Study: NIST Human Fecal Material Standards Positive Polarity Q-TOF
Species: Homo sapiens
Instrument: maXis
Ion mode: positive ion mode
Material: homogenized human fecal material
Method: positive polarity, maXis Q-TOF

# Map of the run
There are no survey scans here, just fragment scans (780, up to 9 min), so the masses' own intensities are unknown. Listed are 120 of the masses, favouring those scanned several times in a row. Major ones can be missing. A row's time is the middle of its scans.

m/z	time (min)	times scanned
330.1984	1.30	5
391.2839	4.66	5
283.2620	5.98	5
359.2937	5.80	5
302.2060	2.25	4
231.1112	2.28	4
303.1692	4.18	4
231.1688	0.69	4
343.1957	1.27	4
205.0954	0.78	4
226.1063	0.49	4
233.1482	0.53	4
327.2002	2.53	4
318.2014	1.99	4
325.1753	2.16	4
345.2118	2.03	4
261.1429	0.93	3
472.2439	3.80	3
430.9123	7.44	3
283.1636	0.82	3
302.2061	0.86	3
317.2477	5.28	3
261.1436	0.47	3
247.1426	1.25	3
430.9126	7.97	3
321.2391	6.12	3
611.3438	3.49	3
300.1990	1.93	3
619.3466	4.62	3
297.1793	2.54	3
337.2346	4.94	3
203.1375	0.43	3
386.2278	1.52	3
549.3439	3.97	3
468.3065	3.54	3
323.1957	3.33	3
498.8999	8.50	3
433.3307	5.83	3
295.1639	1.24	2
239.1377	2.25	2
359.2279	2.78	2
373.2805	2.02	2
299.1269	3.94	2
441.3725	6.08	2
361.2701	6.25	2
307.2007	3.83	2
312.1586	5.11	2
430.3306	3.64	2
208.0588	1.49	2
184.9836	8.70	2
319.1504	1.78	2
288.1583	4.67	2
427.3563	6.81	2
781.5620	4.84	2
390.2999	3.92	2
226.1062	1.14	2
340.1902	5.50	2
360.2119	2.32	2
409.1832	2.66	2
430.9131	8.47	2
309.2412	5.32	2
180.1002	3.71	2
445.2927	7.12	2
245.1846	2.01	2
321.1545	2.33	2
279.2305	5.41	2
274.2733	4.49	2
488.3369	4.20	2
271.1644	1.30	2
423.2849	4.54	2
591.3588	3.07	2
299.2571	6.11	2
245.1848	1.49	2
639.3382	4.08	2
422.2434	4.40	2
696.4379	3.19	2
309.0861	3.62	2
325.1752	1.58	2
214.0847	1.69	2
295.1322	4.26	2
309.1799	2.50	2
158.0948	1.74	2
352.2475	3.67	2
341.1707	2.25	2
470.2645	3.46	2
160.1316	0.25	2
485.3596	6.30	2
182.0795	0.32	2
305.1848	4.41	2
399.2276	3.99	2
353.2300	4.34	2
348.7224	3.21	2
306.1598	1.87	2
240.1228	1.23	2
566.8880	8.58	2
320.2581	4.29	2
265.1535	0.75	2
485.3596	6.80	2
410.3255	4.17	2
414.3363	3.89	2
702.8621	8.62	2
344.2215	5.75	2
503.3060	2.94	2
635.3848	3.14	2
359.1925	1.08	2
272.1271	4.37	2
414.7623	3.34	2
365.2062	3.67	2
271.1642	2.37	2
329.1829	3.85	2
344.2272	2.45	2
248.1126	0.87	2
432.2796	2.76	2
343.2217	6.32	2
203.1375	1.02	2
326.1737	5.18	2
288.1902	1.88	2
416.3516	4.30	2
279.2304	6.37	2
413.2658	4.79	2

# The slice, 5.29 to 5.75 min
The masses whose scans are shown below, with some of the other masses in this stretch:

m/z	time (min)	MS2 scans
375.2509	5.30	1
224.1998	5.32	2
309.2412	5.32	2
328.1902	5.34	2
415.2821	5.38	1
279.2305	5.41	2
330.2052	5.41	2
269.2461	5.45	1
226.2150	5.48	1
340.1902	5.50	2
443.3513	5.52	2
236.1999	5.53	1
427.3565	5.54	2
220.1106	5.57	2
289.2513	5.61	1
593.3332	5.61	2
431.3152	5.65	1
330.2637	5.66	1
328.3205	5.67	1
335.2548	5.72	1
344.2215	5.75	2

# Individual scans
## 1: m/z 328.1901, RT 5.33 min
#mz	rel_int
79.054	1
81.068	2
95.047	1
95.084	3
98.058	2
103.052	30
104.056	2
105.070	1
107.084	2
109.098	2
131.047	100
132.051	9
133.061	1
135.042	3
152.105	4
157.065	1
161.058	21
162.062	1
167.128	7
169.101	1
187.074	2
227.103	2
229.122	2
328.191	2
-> The ion is C20H26NO3+. Estimated probability 1.00.
Peak formulas, by exact mass:
  103.052 = C8H7+
  131.047 = C9H7O+
  152.105 = C9H14NO+
  161.058 = C10H9O2+
  328.191 = precursor

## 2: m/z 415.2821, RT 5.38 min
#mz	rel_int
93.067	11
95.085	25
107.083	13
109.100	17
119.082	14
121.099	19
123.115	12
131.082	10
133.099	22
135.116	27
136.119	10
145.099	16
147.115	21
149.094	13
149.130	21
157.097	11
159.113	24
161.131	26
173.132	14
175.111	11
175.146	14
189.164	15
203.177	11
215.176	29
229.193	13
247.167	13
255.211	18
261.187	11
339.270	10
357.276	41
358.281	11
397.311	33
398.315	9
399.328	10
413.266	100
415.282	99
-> Fragments with one fitting formula: 161.131 C12H17+, 145.099 C11H13+, 135.116 C10H15+, 123.115 C9H15+, 109.100 C8H13+, 95.085 C7H11+. No formula scored well. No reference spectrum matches.

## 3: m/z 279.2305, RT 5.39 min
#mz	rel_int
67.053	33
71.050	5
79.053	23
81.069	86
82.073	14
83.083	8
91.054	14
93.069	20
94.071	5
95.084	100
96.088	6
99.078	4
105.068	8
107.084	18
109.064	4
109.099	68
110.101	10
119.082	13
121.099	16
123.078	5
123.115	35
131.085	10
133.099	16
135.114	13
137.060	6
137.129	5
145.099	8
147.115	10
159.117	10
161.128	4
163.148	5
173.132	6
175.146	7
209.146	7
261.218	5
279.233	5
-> [M+H]+ of FA 18:3, C18H30O2; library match, given at the level the spectrum supports. Belongs to fatty acid.
Peak formulas, by exact mass:
  67.053 = C5H7+
  79.053 = C6H7+
  81.069 = C6H9+
  91.054 = C7H7+
  93.069 = C7H9+
  95.084 = C7H11+
  105.068 = C8H9+
  107.084 = C8H11+
  109.064 = C7H9O+
  109.099 = C8H13+
  121.099 = C9H13+
  123.115 = C9H15+
  131.085 = C10H11+
  133.099 = C10H13+
  135.114 = C10H15+
  145.099 = C11H13+
  147.115 = C11H15+
  261.218 = C18H29O+ loss of H2O

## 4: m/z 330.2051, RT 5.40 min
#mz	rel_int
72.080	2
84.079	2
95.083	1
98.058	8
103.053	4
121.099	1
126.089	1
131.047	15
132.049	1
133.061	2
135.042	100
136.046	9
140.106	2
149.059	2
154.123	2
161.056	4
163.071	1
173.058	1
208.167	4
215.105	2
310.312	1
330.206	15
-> The ion is C20H28NO3+. Estimated probability 1.00. Likely class: Benzodioxoles.
Peak formulas, by exact mass:
  98.058 = C5H8NO+
  103.053 = C8H7+
  131.047 = C9H7O+
  135.042 = C8H7O2+
  330.206 = precursor

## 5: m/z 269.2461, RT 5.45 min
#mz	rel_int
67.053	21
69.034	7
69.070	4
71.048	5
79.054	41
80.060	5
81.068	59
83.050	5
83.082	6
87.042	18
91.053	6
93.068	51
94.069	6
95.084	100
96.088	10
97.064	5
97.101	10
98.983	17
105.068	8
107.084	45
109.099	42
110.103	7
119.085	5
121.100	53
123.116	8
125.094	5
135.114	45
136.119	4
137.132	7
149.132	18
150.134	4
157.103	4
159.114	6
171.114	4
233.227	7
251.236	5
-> The ion is C17H33O2+. Estimated probability 1.00.
Peak formulas, by exact mass:
  67.053 = C5H7+
  69.034 = C4H5O+
  69.070 = C5H9+
  71.048 = C4H7O+
  79.054 = C6H7+
  81.068 = C6H9+
  87.042 = C4H7O2+
  91.053 = C7H7+
  93.068 = C7H9+
  95.084 = C7H11+
  97.064 = C6H9O+
  97.101 = C7H13+
  105.068 = C8H9+
  107.084 = C8H11+
  109.099 = C8H13+
  119.085 = C9H11+
  121.100 = C9H13+
  123.116 = C9H15+
  125.094 = C8H13O+
  135.114 = C10H15+

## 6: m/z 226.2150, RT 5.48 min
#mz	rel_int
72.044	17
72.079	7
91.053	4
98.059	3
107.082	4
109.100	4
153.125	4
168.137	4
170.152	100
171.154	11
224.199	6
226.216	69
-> Likely formula C14H27NO ([M+H]+, ion C14H28NO+). Estimated probability 0.94.
Peak formulas, by exact mass:
  72.044 = C3H6NO+
  72.079 = C4H10N+
  91.053 = C7H7+
  153.125 = C10H17O+ loss of C4H11N
  170.152 = C10H20NO+ loss of C4H8
  226.216 = precursor

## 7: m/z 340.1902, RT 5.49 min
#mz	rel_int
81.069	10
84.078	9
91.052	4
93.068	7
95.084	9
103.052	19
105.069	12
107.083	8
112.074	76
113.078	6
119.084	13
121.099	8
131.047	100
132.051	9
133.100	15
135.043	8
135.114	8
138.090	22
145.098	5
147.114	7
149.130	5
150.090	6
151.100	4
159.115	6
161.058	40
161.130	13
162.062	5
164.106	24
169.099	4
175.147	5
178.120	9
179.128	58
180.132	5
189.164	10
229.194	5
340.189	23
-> The ion is C21H26NO3+. Estimated probability 0.98. Likely class: Benzodioxoles.
Peak formulas, by exact mass:
  81.069 = C6H9+
  91.052 = C7H7+
  93.068 = C7H9+
  95.084 = C7H11+
  103.052 = C8H7+
  105.069 = C8H9+
  107.083 = C8H11+
  112.074 = C6H10NO+
  119.084 = C9H11+
  121.099 = C9H13+
  131.047 = C9H7O+
  133.100 = C10H13+
  135.043 = C8H7O2+
  135.114 = C10H15+
  138.090 = C8H12NO+
  147.114 = C11H15+
  149.130 = C11H17+
  150.090 = C9H12NO+
  159.115 = C12H15+
  161.058 = C10H9O2+
  161.130 = C12H17+
  164.106 = C10H14NO+
  169.099 = C13H13+
  175.147 = C13H19+
  178.120 = C11H16NO+
  340.189 = precursor

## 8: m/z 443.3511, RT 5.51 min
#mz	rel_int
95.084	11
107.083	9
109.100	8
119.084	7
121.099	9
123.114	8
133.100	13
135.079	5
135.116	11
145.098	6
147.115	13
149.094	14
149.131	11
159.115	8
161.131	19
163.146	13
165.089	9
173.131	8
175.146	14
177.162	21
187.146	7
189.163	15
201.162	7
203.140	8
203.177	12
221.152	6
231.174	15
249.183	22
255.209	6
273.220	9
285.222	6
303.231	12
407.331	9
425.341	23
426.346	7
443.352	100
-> Fragments with one fitting formula: 173.131 C13H17+, 161.131 C12H17+, 159.115 C12H15+, 149.131 C11H17+, 135.116 C10H15+, 133.100 C10H13+, 119.084 C9H11+, 95.084 C7H11+. No formula scored well. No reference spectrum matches.

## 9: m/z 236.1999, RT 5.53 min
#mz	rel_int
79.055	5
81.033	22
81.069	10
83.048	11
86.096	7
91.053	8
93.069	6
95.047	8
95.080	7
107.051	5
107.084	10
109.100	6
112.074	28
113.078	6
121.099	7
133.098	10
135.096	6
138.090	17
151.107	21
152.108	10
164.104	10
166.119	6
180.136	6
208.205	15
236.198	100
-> Probably FA 10:2 amide of piperidine, C15H25NO, as [M+H]+. Estimated probability 0.73.
Peak formulas, by exact mass:
  79.055 = C6H7+
  81.033 = C5H5O+
  81.069 = C6H9+
  83.048 = C5H7O+
  86.096 = C5H12N+
  91.053 = C7H7+
  93.069 = C7H9+
  95.047 = C6H7O+
  107.084 = C8H11+
  109.100 = C8H13+
  112.074 = C6H10NO+
  121.099 = C9H13+
  138.090 = C8H12NO+ loss of C7H14
  180.136 = C11H18NO+ loss of C4H8
  208.205 = C14H26N+ loss of CO
  236.198 = precursor

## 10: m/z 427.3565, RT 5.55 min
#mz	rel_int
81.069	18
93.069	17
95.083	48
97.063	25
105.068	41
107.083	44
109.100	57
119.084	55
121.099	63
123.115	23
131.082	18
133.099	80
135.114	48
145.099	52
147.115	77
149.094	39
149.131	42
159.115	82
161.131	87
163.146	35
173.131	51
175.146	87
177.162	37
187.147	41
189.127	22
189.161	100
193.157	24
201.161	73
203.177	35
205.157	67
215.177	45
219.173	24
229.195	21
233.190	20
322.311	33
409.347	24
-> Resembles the [M+H]+ spectrum of 3-Hydroxy-11-ursen-28,13-olide (CC1CCC23CCC4(C)C5(C)CCC6C(C)(C)C(O)CCC6(C)C5C=CC4(OC2=O)C3C1C, m/z 455.3520); the precursor differs by -CO. That gives C29H46O2 ([M+H]+). The formula is firmer than the structure.
Peak formulas, by exact mass:
  81.069 = C6H9+
  93.069 = C7H9+
  95.083 = C7H11+
  105.068 = C8H9+
  107.083 = C8H11+
  109.100 = C8H13+
  119.084 = C9H11+
  121.099 = C9H13+
  123.115 = C9H15+
  133.099 = C10H13+
  135.114 = C10H15+
  145.099 = C11H13+
  147.115 = C11H15+
  149.094 = C10H13O+
  149.131 = C11H17+
  159.115 = C12H15+
  161.131 = C12H17+
  163.146 = C12H19+
  173.131 = C13H17+
  175.146 = C13H19+
  177.162 = C13H21+
  187.147 = C14H19+
  189.161 = C14H21+
  201.161 = C15H21+
  203.177 = C15H23+
  215.177 = C16H23+
  219.173 = C15H23O+

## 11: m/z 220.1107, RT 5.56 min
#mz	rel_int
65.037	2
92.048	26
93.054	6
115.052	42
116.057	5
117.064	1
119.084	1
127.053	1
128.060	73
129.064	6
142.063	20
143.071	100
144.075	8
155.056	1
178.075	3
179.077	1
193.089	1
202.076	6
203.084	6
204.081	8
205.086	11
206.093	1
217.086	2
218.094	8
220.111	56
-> Likely N-phenyl-2H-naphthalen-1-imine, C1=Cc2ccccc2C(=Nc2ccccc2)C1 (C16H13N, [M+H]+). Estimated probability 0.72. Likely class: Naphthalenes.
Peak formulas, by exact mass:
  92.048 = C6H6N+
  115.052 = C9H7+
  142.063 = C10H8N+ loss of C6H6
  203.084 = C16H11+ loss of NH3
  220.111 = precursor
Candidates for C16H13N [M+H]+, with the chance of each:
  0.72 N-phenyl-2H-naphthalen-1-imine, C1=Cc2ccccc2C(=Nc2ccccc2)C1
  0.06 N-phenyl-1H-naphthalen-2-imine, C1=Cc2ccccc2CC1=Nc1ccccc1
  0.22 not listed

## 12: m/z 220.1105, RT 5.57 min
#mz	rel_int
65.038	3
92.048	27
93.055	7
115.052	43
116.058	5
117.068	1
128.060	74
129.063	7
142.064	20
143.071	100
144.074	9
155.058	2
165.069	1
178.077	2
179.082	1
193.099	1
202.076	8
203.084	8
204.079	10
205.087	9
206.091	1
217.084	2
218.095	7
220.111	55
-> Likely N-phenyl-2H-naphthalen-1-imine, C1=Cc2ccccc2C(=Nc2ccccc2)C1 (C16H13N, [M+H]+). Estimated probability 0.72.
Peak formulas, by exact mass:
  92.048 = C6H6N+
  115.052 = C9H7+
  142.064 = C10H8N+ loss of C6H6
  203.084 = C16H11+ loss of NH3
  204.079 = C15H10N+ loss of CH4
  220.111 = precursor
Candidates for C16H13N [M+H]+, with the chance of each:
  0.72 N-phenyl-2H-naphthalen-1-imine, C1=Cc2ccccc2C(=Nc2ccccc2)C1
  0.06 N-phenyl-1H-naphthalen-2-imine, C1=Cc2ccccc2CC1=Nc1ccccc1
  0.22 not listed

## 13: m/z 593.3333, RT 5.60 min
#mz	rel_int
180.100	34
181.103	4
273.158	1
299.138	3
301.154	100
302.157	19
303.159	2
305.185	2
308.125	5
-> Tentatively Urobilinogen, CCC1=C(C)C(Cc2[nH]c(Cc3[nH]c(CC4NC(=O)C(C)=C4CC)c(C)c3CCC(=O)O)c(CCC(=O)O)c2C)NC1=O (C33H44N4O6, [M+H]+). Estimated probability 0.54. Likely class: Tetrapyrroles and derivatives. This scan alone may not settle the call.
Peak formulas, by exact mass:
  180.100 = C10H14NO2+
  308.125 = C19H18NO3+
Candidates for C33H44N4O6 [M+H]+, with the chance of each:
  0.54 Urobilinogen, CCC1=C(C)C(Cc2[nH]c(Cc3[nH]c(CC4NC(=O)C(C)=C4CC)c(C)c3CCC(=O)O)c(CCC(=O)O)c2C)NC1=O
  0.46 not listed

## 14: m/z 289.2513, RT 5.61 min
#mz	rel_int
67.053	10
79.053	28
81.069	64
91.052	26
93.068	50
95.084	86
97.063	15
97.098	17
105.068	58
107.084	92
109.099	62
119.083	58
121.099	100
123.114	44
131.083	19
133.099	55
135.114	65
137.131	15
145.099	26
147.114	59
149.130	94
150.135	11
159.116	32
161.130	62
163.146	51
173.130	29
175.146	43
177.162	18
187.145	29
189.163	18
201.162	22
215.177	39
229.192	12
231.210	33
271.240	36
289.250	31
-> The ion is C20H33O+. Estimated probability 1.00.
Peak formulas, by exact mass:
  67.053 = C5H7+
  79.053 = C6H7+
  81.069 = C6H9+
  91.052 = C7H7+
  93.068 = C7H9+
  95.084 = C7H11+
  97.063 = C6H9O+
  105.068 = C8H9+
  107.084 = C8H11+
  109.099 = C8H13+
  119.083 = C9H11+
  121.099 = C9H13+
  123.114 = C9H15+
  131.083 = C10H11+
  133.099 = C10H13+
  135.114 = C10H15+
  137.131 = C10H17+
  145.099 = C11H13+
  147.114 = C11H15+
  149.130 = C11H17+
  159.116 = C12H15+
  161.130 = C12H17+
  163.146 = C12H19+
  173.130 = C13H17+
  175.146 = C13H19+
  177.162 = C13H21+
  187.145 = C14H19+
  201.162 = C15H21+ loss of C5H12O
  215.177 = C16H23+ loss of C4H10O
  229.192 = C17H25+ loss of C3H8O
  231.210 = C17H27+ loss of C3H6O
  271.240 = C20H31+ loss of H2O
  289.250 = precursor

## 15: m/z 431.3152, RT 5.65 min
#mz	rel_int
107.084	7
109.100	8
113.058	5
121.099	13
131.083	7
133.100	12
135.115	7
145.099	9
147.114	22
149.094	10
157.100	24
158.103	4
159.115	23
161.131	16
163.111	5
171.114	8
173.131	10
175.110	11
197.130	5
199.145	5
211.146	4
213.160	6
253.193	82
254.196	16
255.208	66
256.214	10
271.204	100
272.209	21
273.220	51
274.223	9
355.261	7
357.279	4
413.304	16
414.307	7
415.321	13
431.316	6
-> The ion is C27H43O4+. Estimated probability 1.00. Likely class: Steroids and steroid derivatives.
Peak formulas, by exact mass:
  107.084 = C8H11+
  109.100 = C8H13+
  113.058 = C6H9O2+
  121.099 = C9H13+
  131.083 = C10H11+
  133.100 = C10H13+
  135.115 = C10H15+
  145.099 = C11H13+
  147.114 = C11H15+
  149.094 = C10H13O+
  157.100 = C12H13+
  159.115 = C12H15+
  161.131 = C12H17+
  171.114 = C13H15+
  173.131 = C13H17+
  175.110 = C12H15O+
  197.130 = C15H17+
  199.145 = C15H19+
  211.146 = C16H19+
  213.160 = C16H21+
  253.193 = C19H25+
  255.208 = C19H27+
  271.204 = C19H27O+
  273.220 = C19H29O+
  355.261 = C24H35O2+ loss of C3H8O2
  431.316 = precursor

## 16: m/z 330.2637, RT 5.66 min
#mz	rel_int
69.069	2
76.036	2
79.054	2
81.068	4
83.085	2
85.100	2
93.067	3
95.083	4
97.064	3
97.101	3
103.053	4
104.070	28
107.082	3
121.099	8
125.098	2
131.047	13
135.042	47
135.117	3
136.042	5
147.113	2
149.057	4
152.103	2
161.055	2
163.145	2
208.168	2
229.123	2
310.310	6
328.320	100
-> The ion is C18H36NO4+. This scan alone may not settle the call.

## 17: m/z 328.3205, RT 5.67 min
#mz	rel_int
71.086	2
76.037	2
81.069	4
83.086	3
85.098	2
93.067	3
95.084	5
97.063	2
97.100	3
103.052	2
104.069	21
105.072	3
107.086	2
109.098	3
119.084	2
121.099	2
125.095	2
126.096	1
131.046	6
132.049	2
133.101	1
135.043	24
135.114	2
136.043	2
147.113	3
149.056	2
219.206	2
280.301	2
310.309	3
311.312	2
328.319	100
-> The ion is C20H42NO2+.

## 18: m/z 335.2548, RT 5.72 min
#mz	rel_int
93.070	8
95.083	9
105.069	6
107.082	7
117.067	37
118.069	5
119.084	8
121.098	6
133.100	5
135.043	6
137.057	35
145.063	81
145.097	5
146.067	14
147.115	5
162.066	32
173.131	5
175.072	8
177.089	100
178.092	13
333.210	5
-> The ion is C19H36NaO3+. This ion alone may not settle the call.

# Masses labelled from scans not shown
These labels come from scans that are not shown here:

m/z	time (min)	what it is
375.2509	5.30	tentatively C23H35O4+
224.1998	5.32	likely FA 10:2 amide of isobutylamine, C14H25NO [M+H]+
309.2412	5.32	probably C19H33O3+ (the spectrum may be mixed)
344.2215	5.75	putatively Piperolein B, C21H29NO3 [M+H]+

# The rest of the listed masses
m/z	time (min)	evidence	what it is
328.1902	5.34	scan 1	C20H26NO3+
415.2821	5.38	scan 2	not assigned
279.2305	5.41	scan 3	putatively FA 18:3, C18H30O2 [M+H]+
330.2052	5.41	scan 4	C20H28NO3+
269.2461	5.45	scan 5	C17H33O2+
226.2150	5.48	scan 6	probably C14H27NO [M+H]+
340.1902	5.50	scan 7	C21H26NO3+
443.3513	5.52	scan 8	not assigned
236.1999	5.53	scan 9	likely FA 10:2 amide of piperidine, C15H25NO [M+H]+
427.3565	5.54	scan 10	probably C29H46O2 [M+H]+
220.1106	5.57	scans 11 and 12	likely N-phenyl-2H-naphthalen-1-imine, C16H13N [M+H]+
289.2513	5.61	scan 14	C20H33O+
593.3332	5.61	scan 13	tentatively Urobilinogen, C33H44N4O6 [M+H]+
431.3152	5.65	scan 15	C27H43O4+
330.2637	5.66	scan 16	probably C18H36NO4+
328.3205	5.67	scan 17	probably C20H42NO2+
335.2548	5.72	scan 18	probably C19H36NaO3+